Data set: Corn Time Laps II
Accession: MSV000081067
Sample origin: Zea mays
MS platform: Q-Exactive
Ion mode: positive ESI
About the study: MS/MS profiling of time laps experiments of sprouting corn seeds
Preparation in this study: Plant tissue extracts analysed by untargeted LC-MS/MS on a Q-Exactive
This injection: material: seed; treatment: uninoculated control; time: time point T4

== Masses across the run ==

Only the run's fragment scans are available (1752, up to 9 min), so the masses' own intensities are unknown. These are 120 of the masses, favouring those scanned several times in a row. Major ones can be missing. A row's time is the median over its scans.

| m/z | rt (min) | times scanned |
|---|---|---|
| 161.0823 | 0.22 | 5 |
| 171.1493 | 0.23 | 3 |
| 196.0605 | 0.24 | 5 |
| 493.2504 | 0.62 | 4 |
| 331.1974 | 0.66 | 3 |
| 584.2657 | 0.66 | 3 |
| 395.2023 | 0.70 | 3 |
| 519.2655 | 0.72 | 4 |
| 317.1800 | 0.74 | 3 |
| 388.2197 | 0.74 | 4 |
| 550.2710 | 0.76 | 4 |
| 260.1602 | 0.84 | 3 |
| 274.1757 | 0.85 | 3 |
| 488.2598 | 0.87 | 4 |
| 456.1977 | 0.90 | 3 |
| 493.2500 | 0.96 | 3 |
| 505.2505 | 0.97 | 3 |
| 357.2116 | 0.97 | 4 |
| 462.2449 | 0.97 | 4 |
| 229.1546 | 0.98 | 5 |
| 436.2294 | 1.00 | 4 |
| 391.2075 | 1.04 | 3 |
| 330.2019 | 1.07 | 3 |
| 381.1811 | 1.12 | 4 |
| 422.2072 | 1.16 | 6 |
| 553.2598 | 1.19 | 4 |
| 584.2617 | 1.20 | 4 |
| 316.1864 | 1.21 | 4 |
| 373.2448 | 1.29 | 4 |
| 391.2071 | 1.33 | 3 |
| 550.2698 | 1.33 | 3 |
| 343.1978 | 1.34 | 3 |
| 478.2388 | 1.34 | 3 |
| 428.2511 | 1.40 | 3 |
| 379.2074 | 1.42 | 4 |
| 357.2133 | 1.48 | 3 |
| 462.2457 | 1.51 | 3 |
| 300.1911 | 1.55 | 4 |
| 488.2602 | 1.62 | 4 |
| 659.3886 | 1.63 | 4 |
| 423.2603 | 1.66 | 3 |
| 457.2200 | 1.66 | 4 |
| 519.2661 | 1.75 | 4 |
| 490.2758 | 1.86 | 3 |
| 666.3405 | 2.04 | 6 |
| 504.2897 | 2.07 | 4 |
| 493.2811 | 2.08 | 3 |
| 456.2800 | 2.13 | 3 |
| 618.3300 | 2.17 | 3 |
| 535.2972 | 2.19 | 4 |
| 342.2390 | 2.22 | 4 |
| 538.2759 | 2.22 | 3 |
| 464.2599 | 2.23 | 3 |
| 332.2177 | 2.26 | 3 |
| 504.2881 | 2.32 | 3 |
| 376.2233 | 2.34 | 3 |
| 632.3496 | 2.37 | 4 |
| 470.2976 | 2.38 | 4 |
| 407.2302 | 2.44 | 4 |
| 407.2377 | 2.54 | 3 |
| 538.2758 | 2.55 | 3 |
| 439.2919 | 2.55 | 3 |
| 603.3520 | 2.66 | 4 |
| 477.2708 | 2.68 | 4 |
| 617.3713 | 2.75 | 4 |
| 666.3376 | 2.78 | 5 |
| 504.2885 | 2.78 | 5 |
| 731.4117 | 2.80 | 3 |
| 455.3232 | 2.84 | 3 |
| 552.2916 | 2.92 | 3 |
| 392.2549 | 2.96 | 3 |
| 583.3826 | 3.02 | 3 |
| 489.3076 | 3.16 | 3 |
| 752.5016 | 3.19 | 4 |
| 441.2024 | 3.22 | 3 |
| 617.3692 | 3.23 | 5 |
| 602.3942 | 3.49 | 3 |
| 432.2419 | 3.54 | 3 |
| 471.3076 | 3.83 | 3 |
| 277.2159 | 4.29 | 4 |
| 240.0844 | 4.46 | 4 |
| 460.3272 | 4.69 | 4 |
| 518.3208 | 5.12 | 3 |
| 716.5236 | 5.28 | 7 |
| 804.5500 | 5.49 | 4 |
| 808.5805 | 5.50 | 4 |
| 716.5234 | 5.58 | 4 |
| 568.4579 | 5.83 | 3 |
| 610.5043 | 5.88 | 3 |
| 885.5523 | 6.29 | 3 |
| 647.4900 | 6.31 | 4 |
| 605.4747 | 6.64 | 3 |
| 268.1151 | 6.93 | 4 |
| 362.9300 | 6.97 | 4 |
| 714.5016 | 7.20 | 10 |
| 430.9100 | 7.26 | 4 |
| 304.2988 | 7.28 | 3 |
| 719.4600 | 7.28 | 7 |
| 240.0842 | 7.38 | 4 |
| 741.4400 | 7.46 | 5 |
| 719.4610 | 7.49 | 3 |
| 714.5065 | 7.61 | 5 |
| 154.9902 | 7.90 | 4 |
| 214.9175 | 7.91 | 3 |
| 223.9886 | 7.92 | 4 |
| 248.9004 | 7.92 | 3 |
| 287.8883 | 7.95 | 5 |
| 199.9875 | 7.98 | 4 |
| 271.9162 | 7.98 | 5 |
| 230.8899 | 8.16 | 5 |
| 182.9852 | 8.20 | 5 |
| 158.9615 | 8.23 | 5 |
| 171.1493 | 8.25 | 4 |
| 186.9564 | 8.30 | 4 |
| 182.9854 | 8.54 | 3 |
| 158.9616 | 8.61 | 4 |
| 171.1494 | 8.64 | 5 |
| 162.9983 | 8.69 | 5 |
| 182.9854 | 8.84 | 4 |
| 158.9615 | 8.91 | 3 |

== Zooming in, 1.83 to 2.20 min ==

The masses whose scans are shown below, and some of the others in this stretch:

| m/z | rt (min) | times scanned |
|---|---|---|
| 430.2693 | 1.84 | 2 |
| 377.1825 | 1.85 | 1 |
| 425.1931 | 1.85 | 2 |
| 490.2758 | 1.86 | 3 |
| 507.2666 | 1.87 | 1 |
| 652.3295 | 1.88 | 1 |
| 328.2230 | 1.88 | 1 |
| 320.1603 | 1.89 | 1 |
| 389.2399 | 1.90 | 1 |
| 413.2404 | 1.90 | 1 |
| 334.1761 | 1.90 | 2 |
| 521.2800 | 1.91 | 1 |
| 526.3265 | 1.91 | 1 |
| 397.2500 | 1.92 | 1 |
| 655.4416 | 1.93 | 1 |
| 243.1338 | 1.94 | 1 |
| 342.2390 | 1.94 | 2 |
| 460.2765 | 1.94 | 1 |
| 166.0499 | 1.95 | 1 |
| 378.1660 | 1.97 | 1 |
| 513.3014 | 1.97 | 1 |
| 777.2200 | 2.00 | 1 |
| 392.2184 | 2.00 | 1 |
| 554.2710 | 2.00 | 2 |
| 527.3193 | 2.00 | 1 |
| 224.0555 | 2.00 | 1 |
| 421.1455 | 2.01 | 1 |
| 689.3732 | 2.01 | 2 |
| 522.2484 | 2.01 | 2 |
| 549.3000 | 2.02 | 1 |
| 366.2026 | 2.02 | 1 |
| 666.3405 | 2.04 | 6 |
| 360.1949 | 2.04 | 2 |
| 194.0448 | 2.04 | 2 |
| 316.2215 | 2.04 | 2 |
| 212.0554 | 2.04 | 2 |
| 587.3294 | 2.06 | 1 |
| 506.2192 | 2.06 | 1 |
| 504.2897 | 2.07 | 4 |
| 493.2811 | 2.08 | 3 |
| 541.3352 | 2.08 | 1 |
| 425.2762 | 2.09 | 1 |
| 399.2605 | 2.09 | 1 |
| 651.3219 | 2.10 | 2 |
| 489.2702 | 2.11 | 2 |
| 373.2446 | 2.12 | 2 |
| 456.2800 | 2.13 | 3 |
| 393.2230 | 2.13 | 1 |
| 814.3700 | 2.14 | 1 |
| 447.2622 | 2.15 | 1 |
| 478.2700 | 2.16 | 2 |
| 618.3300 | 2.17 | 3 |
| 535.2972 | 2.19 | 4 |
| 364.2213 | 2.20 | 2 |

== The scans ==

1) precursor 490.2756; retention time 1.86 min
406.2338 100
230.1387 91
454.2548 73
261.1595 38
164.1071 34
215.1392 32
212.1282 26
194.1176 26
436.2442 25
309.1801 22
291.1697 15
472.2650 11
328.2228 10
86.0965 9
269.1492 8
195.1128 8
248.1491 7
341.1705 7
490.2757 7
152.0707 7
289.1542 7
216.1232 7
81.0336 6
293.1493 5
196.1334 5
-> Ion C22H40N3O9+, likely [M+H]+ of C22H39N3O9; structure open. Class: Carboxylic acids and derivatives.
Assigned peaks:
- 490.2757 C22H40N3O9+ (precursor)
- 472.2650 C22H38N3O8+
- 454.2548 C22H36N3O7+
- 436.2442 C22H34N3O6+
- 406.2338 C21H32N3O5+
- 341.1705 C16H25N2O6+
- 328.2228 C16H30N3O4+
- 309.1801 C16H25N2O4+
- 269.1492 C13H21N2O4+
- 261.1595 C15H21N2O2+
- 248.1491 C11H22NO5+
- 230.1387 C11H20NO4+
- 216.1232 C10H18NO4+
- 215.1392 C10H19N2O3+
- 212.1282 C11H18NO3+
- 196.1334 C11H18NO2+
- 195.1128 C10H15N2O2+
- 194.1176 C11H16NO2+
- 164.1071 C10H14NO+
- 152.0707 C8H10NO2+
- 86.0965 C5H12N+
- 81.0336 C5H5O+

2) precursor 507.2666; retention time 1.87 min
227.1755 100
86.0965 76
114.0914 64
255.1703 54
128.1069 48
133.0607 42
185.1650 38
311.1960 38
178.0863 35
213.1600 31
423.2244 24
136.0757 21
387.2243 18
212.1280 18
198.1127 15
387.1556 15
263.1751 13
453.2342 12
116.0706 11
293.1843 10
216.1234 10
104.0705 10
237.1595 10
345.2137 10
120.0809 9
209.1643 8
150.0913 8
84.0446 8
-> Precursor loses 3 H2O to 453.2342. Small ions: 120.0809 C8H10N+, 116.0706 C5H10NO2+, 104.0705 C4H10NO2+, 86.0965 C5H12N+, 84.0446 C4H6NO+. No confident formula. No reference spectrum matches.

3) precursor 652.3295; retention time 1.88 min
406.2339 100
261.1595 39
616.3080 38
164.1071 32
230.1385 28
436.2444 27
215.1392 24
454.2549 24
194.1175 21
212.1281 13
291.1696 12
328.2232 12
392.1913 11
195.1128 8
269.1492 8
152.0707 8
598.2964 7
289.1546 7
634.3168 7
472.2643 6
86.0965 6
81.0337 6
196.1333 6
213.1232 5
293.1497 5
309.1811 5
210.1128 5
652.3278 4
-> Precursor loses 2 H2O to 616.3080, C12H20O10 to 328.2232. Small ions: 86.0965 C5H12N+. No confident formula. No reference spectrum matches.

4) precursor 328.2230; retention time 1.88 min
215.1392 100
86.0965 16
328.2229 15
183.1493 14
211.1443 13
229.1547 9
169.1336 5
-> Ion C16H30N3O4+, likely [M+H]+ of C16H29N3O4; structure open.
Assigned peaks:
- 328.2229 C16H30N3O4+ (precursor)
- 229.1547 C11H21N2O3+
- 215.1392 C10H19N2O3+
- 211.1443 C11H19N2O2+
- 183.1493 C10H19N2O+
- 169.1336 C9H17N2O+
- 86.0965 C5H12N+
Candidates for C16H29N3O4 [M+H]+, with the chance of each:
- Ile-Pro-Val, CCC(C)C(N)C(=O)N1CCCC1C(=O)NC(C(=O)O)C(C)C, p=28%
- Leu-Pro-Val, CC(C)CC(N)C(=O)N1CCCC1C(=O)NC(C(=O)O)C(C)C, p=14%
- Diprotin B, CC(C)CC(NC(=O)C1CCCN1C(=O)C(N)C(C)C)C(=O)O, p=8%
- CCC(C)C(NC(=O)C1CCCN1C(=O)C(N)C(C)C)C(=O)O, p=6%
- not listed, p=44%

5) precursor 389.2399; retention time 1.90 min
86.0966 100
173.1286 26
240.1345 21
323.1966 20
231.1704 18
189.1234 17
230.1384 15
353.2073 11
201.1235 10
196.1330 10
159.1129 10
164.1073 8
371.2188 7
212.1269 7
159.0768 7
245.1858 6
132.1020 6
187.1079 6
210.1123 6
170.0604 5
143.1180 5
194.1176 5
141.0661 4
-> Ion C17H33N4O6+, likely [M+H]+ of C17H32N4O6; structure open.
Assigned peaks:
- 245.1858 C12H25N2O3+
- 240.1345 C11H18N3O3+
- 231.1704 C11H23N2O3+
- 230.1384 C11H20NO4+
- 210.1123 C11H16NO3+
- 201.1235 C9H17N2O3+
- 196.1330 C11H18NO2+
- 194.1176 C11H16NO2+
- 189.1234 C8H17N2O3+
- 187.1079 C8H15N2O3+
- 173.1286 C8H17N2O2+
- 170.0604 C11H8NO+
- 164.1073 C10H14NO+
- 159.1129 C7H15N2O2+
- 159.0768 C6H11N2O3+
- 143.1180 C7H15N2O+
- 141.0661 C6H9N2O2+
- 132.1020 C6H14NO2+
- 86.0966 C5H12N+

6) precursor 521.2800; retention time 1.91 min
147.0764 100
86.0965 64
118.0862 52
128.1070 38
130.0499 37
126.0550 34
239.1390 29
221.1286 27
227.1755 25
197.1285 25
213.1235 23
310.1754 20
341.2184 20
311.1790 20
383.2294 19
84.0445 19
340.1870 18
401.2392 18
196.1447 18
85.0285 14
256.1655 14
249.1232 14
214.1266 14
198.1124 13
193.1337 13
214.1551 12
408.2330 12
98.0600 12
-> Precursor loses C6H12O6 to 341.2184. Small ions: 147.0764 C5H11N2O3+, 130.0499 C5H8NO3+, 118.0862 C5H12NO2+, 86.0965 C5H12N+, 85.0285 C4H5O2+, 84.0445 C4H6NO+. No confident formula. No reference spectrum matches.

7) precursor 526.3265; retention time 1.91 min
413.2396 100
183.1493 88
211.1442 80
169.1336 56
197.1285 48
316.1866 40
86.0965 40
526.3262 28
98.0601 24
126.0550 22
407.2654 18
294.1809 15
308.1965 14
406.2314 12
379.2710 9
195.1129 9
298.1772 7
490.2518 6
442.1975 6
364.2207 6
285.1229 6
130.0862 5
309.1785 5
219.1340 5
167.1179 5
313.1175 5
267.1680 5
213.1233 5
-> Ion C25H44N5O7+, likely [M+H]+ of C25H43N5O7; structure open. A better scan would help confirm this.
Assigned peaks:
- 526.3262 C25H44N5O7+ (precursor)
- 413.2396 C19H33N4O6+
- 407.2654 C21H35N4O4+
- 316.1866 C14H26N3O5+
- 308.1965 C16H26N3O3+
- 298.1772 C14H24N3O4+
- 294.1809 C15H24N3O3+
- 285.1229 C16H17N2O3+
- 219.1340 C9H19N2O4+
- 213.1233 C10H17N2O3+
- 211.1442 C11H19N2O2+
- 197.1285 C10H17N2O2+
- 195.1129 C10H15N2O2+
- 183.1493 C10H19N2O+
- 169.1336 C9H17N2O+
- 167.1179 C9H15N2O+
- 130.0862 C6H12NO2+
- 126.0550 C6H8NO2+
- 98.0601 C5H8NO+
- 86.0965 C5H12N+

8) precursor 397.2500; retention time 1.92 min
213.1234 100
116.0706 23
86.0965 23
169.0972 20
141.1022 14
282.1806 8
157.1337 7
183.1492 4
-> Small ions: 116.0706 C5H10NO2+, 86.0965 C5H12N+. Ranked ion formulas (unconfirmed): C24H33N2O3+ 0.17. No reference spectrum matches.

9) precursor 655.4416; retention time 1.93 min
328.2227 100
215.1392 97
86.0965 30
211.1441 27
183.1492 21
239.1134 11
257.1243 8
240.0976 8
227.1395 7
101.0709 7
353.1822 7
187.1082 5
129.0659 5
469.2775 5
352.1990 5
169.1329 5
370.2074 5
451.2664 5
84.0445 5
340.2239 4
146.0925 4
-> Elutes with scan 4, and together they fit one molecule, C16H29N3O4, as [M+H]+ there and [2M+H]+ here. Without that clue: Possibly a dimer of the ion at 328.2227. Small ions: 129.0659 C5H9N2O2+, 101.0709 C4H9N2O+, 86.0965 C5H12N+. No confident formula. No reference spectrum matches.

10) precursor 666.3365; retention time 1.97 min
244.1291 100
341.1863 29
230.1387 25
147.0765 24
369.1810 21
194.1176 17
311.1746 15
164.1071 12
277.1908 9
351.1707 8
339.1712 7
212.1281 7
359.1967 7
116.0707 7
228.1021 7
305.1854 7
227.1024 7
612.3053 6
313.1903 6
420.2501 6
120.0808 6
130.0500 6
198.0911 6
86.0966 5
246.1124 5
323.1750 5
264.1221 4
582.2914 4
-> Small ions: 147.0765 C5H11N2O3+, 130.0500 C5H8NO3+, 120.0808 C8H10N+, 116.0707 C5H10NO2+, 86.0966 C5H12N+. No confident formula. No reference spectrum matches.

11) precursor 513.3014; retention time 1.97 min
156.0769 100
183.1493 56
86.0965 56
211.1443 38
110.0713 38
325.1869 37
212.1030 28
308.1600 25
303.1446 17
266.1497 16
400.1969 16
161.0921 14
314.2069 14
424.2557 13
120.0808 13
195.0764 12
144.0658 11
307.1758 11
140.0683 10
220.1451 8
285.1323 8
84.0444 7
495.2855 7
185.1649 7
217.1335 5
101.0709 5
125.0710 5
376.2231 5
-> Best ion formula, uncertain: C23H41N6O7+. A better scan would help confirm this.
Assigned peaks:
- 424.2557 C20H34N5O5+
- 400.1969 C20H26N5O4+
- 376.2231 C20H30N3O4+
- 325.1869 C15H25N4O4+
- 314.2069 C15H28N3O4+
- 308.1600 C15H22N3O4+
- 303.1446 C14H23O7+
- 266.1497 C13H20N3O3+
- 220.1451 C12H18N3O+
- 217.1335 C13H17N2O+
- 212.1030 C9H14N3O3+
- 211.1443 C11H19N2O2+
- 195.0764 C9H11N2O3+
- 185.1649 C10H21N2O+
- 183.1493 C10H19N2O+
- 161.0921 C6H13N2O3+
- 156.0769 C6H10N3O2+
- 144.0658 C6H10NO3+
- 125.0710 C6H9N2O+
- 120.0808 C8H10N+
- 110.0713 C5H8N3+
- 101.0709 C4H9N2O+
- 86.0965 C5H12N+
- 84.0444 C4H6NO+

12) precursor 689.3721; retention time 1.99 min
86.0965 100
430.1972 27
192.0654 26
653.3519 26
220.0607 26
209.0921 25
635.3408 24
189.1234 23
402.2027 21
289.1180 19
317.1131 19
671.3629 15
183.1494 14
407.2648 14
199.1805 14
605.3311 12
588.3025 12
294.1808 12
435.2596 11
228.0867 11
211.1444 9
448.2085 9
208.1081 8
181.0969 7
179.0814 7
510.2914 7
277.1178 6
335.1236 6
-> Precursor loses H2O to 671.3629, 2 H2O to 653.3519, 3 H2O to 635.3408. Small ions: 86.0965 C5H12N+. No confident formula. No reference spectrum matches.

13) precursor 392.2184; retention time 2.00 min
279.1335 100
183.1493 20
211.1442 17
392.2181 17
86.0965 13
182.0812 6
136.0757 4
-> [M+H]+ of C20H29N3O5; a weak lead is Ile-Pro-Tyr, CCC(C)C(N)C(=O)N1CCCC1C(=O)NC(Cc1ccc(O)cc1)C(=O)O or something close to it.
Assigned peaks:
- 392.2181 C20H30N3O5+ (precursor)
- 279.1335 C14H19N2O4+
- 211.1442 C11H19N2O2+
- 183.1493 C10H19N2O+
- 182.0812 C9H12NO3+
- 136.0757 C8H10NO+
- 86.0965 C5H12N+
Candidates for C20H29N3O5 [M+H]+, with the chance of each:
- Ile-Pro-Tyr, CCC(C)C(N)C(=O)N1CCCC1C(=O)NC(Cc1ccc(O)cc1)C(=O)O, p=19%
- Leu-Pro-Tyr, CC(C)CC(N)C(=O)N1CCCC1C(=O)NC(Cc1ccc(O)cc1)C(=O)O, p=18%
- not listed, p=63%

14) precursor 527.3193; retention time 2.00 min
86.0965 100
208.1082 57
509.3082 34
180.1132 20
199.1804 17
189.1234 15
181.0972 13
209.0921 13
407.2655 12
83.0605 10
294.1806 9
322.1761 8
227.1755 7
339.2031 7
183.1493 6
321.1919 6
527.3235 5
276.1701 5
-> Ion C24H43N6O7+, likely [M+H]+ of C24H42N6O7; structure open.
Assigned peaks:
- 527.3235 C24H43N6O7+ (precursor)
- 509.3082 C24H41N6O6+
- 407.2655 C21H35N4O4+
- 339.2031 C16H27N4O4+
- 322.1761 C16H24N3O4+
- 294.1806 C15H24N3O3+
- 276.1701 C15H22N3O2+
- 227.1755 C12H23N2O2+
- 209.0921 C10H13N2O3+
- 208.1082 C10H14N3O2+
- 199.1804 C11H23N2O+
- 189.1234 C8H17N2O3+
- 183.1493 C10H19N2O+
- 181.0972 C9H13N2O2+
- 180.1132 C9H14N3O+
- 86.0965 C5H12N+
- 83.0605 C4H7N2+

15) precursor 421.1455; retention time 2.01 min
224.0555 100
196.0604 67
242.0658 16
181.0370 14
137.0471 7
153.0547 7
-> Likely COc1ccc2c(c1OC)OC(OC1OC(CO)C(O)C(O)C1O)C(=O)N2O or a close isomer (C16H21NO11, [M+NH4]+). Class: Organooxygen compounds.
Assigned peaks:
- 242.0658 C10H12NO6+
- 224.0555 C10H10NO5+
- 196.0604 C9H10NO4+
- 181.0370 C8H7NO4+•
- 153.0547 C8H9O3+

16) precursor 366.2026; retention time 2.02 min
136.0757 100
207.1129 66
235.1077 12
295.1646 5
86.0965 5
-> [M+H]+ of C18H27N3O5; a weak lead is Ala-Tyr-Leu, CC(C)CC(NC(=O)C(Cc1ccc(O)cc1)NC(=O)C(C)N)C(=O)O or something close to it.
Assigned peaks:
- 295.1646 C15H23N2O4+
- 235.1077 C12H15N2O3+
- 207.1129 C11H15N2O2+
- 136.0757 C8H10NO+
- 86.0965 C5H12N+

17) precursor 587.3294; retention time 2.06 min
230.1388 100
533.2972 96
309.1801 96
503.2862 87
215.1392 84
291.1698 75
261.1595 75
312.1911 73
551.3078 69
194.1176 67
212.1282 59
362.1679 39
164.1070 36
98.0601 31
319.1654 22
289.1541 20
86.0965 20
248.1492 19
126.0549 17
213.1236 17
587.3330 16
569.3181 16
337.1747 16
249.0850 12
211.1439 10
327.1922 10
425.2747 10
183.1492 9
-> Precursor loses H2O to 569.3181, 2 H2O to 551.3078, 3 H2O to 533.2972. Small ions: 86.0965 C5H12N+. No confident formula. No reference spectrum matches.

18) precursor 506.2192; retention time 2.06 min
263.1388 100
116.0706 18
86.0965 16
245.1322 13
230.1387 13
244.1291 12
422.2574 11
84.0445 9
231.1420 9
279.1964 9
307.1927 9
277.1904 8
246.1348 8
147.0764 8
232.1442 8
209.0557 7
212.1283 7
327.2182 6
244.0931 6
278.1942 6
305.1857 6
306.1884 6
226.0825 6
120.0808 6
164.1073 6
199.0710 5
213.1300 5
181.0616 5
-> Small ions: 147.0764 C5H11N2O3+, 120.0808 C8H10N+, 116.0706 C5H10NO2+, 86.0965 C5H12N+, 84.0445 C4H6NO+. No confident formula. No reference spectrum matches.

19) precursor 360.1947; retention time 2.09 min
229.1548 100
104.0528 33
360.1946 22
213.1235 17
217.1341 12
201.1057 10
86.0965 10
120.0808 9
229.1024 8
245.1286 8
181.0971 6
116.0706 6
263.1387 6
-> Ion C16H30N3O4S+, likely [M+H]+ of C16H29N3O4S; structure open.
Assigned peaks:
- 360.1946 C16H30N3O4S+ (precursor)
- 263.1387 C14H19N2O3+
- 245.1286 C14H17N2O2+
- 229.1548 C11H21N2O3+
- 217.1341 C13H17N2O+
- 213.1235 C10H17N2O3+
- 201.1057 C9H17N2OS+
- 181.0971 C9H13N2O2+
- 120.0808 C8H10N+
- 116.0706 C5H10NO2+
- 104.0528 C4H10NS+
- 86.0965 C5H12N+
Candidates for C16H29N3O4S [M+H]+, with the chance of each:
- Met-Pro-Ile, CCC(C)C(NC(=O)C1CCCN1C(=O)C(N)CCSC)C(=O)O, p=14%
- Met-Pro-Leu, CSCCC(N)C(=O)N1CCCC1C(=O)NC(CC(C)C)C(=O)O, p=14%
- not listed, p=72%

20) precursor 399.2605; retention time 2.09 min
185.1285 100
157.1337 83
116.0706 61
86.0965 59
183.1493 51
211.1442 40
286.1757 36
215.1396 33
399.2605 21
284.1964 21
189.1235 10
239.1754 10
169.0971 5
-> [M+H]+ of C19H34N4O5; a weak lead is CCC(C)C(N)C(=O)NC(C)C(=O)NC(C(=O)N1CCCC1C(=O)O)C(C)C or something close to it.
Assigned peaks:
- 399.2605 C19H35N4O5+ (precursor)
- 286.1757 C13H24N3O4+
- 284.1964 C14H26N3O3+
- 239.1754 C13H23N2O2+
- 215.1396 C10H19N2O3+
- 211.1442 C11H19N2O2+
- 189.1235 C8H17N2O3+
- 185.1285 C9H17N2O2+
- 183.1493 C10H19N2O+
- 169.0971 C8H13N2O2+
- 157.1337 C8H17N2O+
- 116.0706 C5H10NO2+
- 86.0965 C5H12N+

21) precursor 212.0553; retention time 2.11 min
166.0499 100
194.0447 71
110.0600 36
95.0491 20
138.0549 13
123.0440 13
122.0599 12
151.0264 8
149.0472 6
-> Likely DIMBOA, COc1ccc2c(c1)OC(O)C(=O)N2O (C9H9NO5, [M+H]+). Class: Benzoxazines.
Assigned peaks:
- 194.0447 C9H8NO4+
- 166.0499 C8H8NO3+
- 138.0549 C7H8NO2+
- 123.0440 C7H7O2+
- 122.0599 C7H8NO+
- 110.0600 C6H8NO+
- 95.0491 C6H7O+
Candidates for C9H9NO5 [M+H]+, with the chance of each:
- DIMBOA, COc1ccc2c(c1)OC(O)C(=O)N2O, p=80%
- not listed, p=20%

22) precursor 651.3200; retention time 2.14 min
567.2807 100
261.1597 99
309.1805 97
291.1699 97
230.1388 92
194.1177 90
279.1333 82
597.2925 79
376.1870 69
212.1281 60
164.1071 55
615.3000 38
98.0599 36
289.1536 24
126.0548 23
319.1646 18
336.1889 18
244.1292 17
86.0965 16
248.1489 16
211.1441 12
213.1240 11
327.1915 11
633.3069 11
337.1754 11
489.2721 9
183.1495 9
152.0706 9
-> Ion C31H47N4O11+, likely [M+H]+ of C31H46N4O11; structure open.
Assigned peaks:
- 615.3000 C31H43N4O9+
- 597.2925 C31H41N4O8+
- 489.2721 C25H37N4O6+
- 376.1870 C19H26N3O5+
- 337.1754 C17H25N2O5+
- 327.1915 C16H27N2O5+
- 319.1646 C17H23N2O4+
- 309.1805 C16H25N2O4+
- 291.1699 C16H23N2O3+
- 289.1536 C16H21N2O3+
- 279.1333 C14H19N2O4+
- 261.1597 C15H21N2O2+
- 248.1489 C11H22NO5+
- 244.1292 C10H18N3O4+
- 230.1388 C11H20NO4+
- 213.1240 C10H17N2O3+
- 212.1281 C11H18NO3+
- 211.1441 C11H19N2O2+
- 194.1177 C11H16NO2+
- 183.1495 C10H19N2O+
- 164.1071 C10H14NO+
- 152.0706 C8H10NO2+
- 126.0548 C6H8NO2+
- 98.0599 C5H8NO+
- 86.0965 C5H12N+

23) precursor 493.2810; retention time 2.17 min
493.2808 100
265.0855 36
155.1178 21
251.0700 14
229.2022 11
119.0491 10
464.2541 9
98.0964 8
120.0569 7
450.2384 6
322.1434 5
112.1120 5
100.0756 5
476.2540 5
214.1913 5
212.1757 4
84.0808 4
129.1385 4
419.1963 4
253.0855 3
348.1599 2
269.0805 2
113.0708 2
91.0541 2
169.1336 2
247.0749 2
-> [M+H]+ of C28H36N4O4; a weak lead is O=C1C2c3cc(ccc3OC2c2ccc(O)cc2)C2CC(O)=NCCCN1CCCCNCCCN2 or something close to it. Class: 2-arylbenzofuran flavonoids.
Assigned peaks:
- 493.2808 C28H37N4O4+ (precursor)
- 476.2540 C28H34N3O4+
- 464.2541 C27H34N3O4+
- 450.2384 C26H32N3O4+
- 419.1963 C25H27N2O4+
- 348.1599 C22H22NO3+
- 322.1434 C20H20NO3+
- 269.0805 C16H13O4+
- 265.0855 C17H13O3+
- 253.0855 C16H13O3+
- 251.0700 C16H11O3+
- 247.0749 C17H11O2+
- 229.2022 C11H25N4O+
- 214.1913 C11H24N3O+
- 212.1757 C11H22N3O+
- 169.1336 C9H17N2O+
- 155.1178 C8H15N2O+
- 129.1385 C7H17N2+
- 120.0569 C8H8O+•
- 119.0491 C8H7O+
- 113.0708 C5H9N2O+
- 112.1120 C7H14N+
- 100.0756 C5H10NO+
- 98.0964 C6H12N+
- 91.0541 C7H7+
- 84.0808 C5H10N+
Candidates for C28H36N4O4 [M+H]+, with the chance of each:
- O=C1C2c3cc(ccc3OC2c2ccc(O)cc2)C2CC(O)=NCCCN1CCCCNCCCN2, p=35%
- O=C1CC2NCCCNCCCCN(CCCN1)C(=O)C=Cc1ccc(O)c(c1)Oc1ccc2cc1, p=12%
- O=C1CC2NCCCNCCCCN(CCCN1)C(=O)C1c3c(cccc32)OC1c1ccc(O)cc1, p=11%
- O=C1CC2NCCCCNCCCN(CCCN1)C(=O)C1c3cc2ccc3OC1c1ccc(O)cc1, p=6%
- not listed, p=36%

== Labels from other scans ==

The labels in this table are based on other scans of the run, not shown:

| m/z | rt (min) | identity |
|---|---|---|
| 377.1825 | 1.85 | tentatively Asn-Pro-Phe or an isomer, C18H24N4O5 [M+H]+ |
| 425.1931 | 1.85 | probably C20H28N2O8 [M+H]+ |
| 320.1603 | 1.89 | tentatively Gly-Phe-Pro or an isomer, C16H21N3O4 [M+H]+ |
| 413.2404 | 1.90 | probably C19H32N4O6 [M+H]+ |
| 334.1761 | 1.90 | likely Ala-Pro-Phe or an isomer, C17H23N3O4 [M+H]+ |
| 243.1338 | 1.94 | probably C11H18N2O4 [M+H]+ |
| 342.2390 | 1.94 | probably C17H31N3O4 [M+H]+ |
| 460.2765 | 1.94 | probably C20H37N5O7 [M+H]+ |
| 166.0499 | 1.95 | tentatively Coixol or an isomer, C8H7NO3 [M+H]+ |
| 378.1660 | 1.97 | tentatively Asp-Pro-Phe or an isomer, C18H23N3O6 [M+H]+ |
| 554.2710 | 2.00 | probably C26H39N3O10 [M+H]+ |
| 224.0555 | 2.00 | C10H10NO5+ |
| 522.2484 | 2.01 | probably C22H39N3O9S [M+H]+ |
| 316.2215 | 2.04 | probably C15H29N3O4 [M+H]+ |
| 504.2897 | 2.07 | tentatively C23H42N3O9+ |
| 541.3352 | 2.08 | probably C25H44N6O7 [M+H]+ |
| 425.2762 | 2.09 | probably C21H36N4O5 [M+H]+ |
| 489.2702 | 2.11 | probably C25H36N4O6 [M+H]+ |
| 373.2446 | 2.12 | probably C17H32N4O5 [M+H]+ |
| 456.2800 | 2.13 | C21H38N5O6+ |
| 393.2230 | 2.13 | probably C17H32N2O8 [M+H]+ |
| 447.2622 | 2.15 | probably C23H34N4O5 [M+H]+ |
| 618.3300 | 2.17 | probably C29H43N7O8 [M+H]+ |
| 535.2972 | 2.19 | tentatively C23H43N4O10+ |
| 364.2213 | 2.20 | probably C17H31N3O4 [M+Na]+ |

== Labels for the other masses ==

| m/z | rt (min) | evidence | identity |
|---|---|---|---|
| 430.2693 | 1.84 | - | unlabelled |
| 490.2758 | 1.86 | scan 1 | probably C22H39N3O9 [M+H]+ |
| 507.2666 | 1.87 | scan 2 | unlabelled |
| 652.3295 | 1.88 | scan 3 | unlabelled |
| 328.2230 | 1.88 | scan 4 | probably C16H29N3O4 [M+H]+ |
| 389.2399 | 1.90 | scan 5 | probably C17H32N4O6 [M+H]+ |
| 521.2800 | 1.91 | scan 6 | unlabelled |
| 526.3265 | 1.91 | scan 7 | probably C25H43N5O7 [M+H]+ |
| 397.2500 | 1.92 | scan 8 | unlabelled |
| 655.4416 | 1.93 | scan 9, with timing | probably [2M+H]+ of the molecule that gives 328.2230 (C16H29N3O4) |
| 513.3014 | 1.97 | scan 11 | tentatively C23H41N6O7+ |
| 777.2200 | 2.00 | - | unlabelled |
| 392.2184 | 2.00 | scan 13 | tentatively Ile-Pro-Tyr or an isomer, C20H29N3O5 [M+H]+ |
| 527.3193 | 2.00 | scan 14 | probably C24H42N6O7 [M+H]+ |
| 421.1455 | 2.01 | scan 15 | likely COc1ccc2c(c1OC)OC(OC1OC(CO)C(O)C(O)C1O)C(=O)N2O or an isomer, C16H21NO11 [M+NH4]+ |
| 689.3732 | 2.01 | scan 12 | unlabelled |
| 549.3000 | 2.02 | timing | probably [M+Na]+ of the molecule that gives 527.3193 (C24H42N6O7) |
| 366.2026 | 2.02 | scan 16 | tentatively Ala-Tyr-Leu or an isomer, C18H27N3O5 [M+H]+ |
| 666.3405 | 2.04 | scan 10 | unlabelled |
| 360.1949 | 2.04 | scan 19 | probably C16H29N3O4S [M+H]+ |
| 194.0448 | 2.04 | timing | probably [M+H-H2O]+ of the molecule that gives 212.0554 (likely DIMBOA) |
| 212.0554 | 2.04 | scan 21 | likely DIMBOA, C9H9NO5 [M+H]+ |
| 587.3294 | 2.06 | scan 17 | unlabelled |
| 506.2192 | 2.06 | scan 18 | unlabelled |
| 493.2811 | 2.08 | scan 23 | tentatively O=C1C2c3cc(ccc3OC2c2ccc(O)cc2)C2CC(O)=NCCCN1CCCCNCCCN2 or an isomer, C28H36N4O4 [M+H]+ |
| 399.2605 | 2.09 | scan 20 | tentatively CCC(C)C(N)C(=O)NC(C)C(=O)NC(C(=O)N1CCCC1C(=O)O)C(C)C or an isomer, C19H34N4O5 [M+H]+ |
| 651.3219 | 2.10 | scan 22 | probably C31H46N4O11 [M+H]+ |
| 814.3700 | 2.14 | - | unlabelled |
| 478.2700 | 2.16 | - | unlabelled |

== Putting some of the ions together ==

- At 1.88 min, 2 masses probably come from one molecule, C16H29N3O4: 328.2230 [M+H]+ and 655.4416 [2M+H]+.
- At 2.00 min, 2 masses probably come from one molecule, C24H42N6O7: 527.3193 [M+H]+ and 549.3000 [M+Na]+.
- At 2.04 min, 2 masses probably come from one molecule, likely DIMBOA (C9H9NO5): 212.0554 [M+H]+ and 194.0448 [M+H-H2O]+.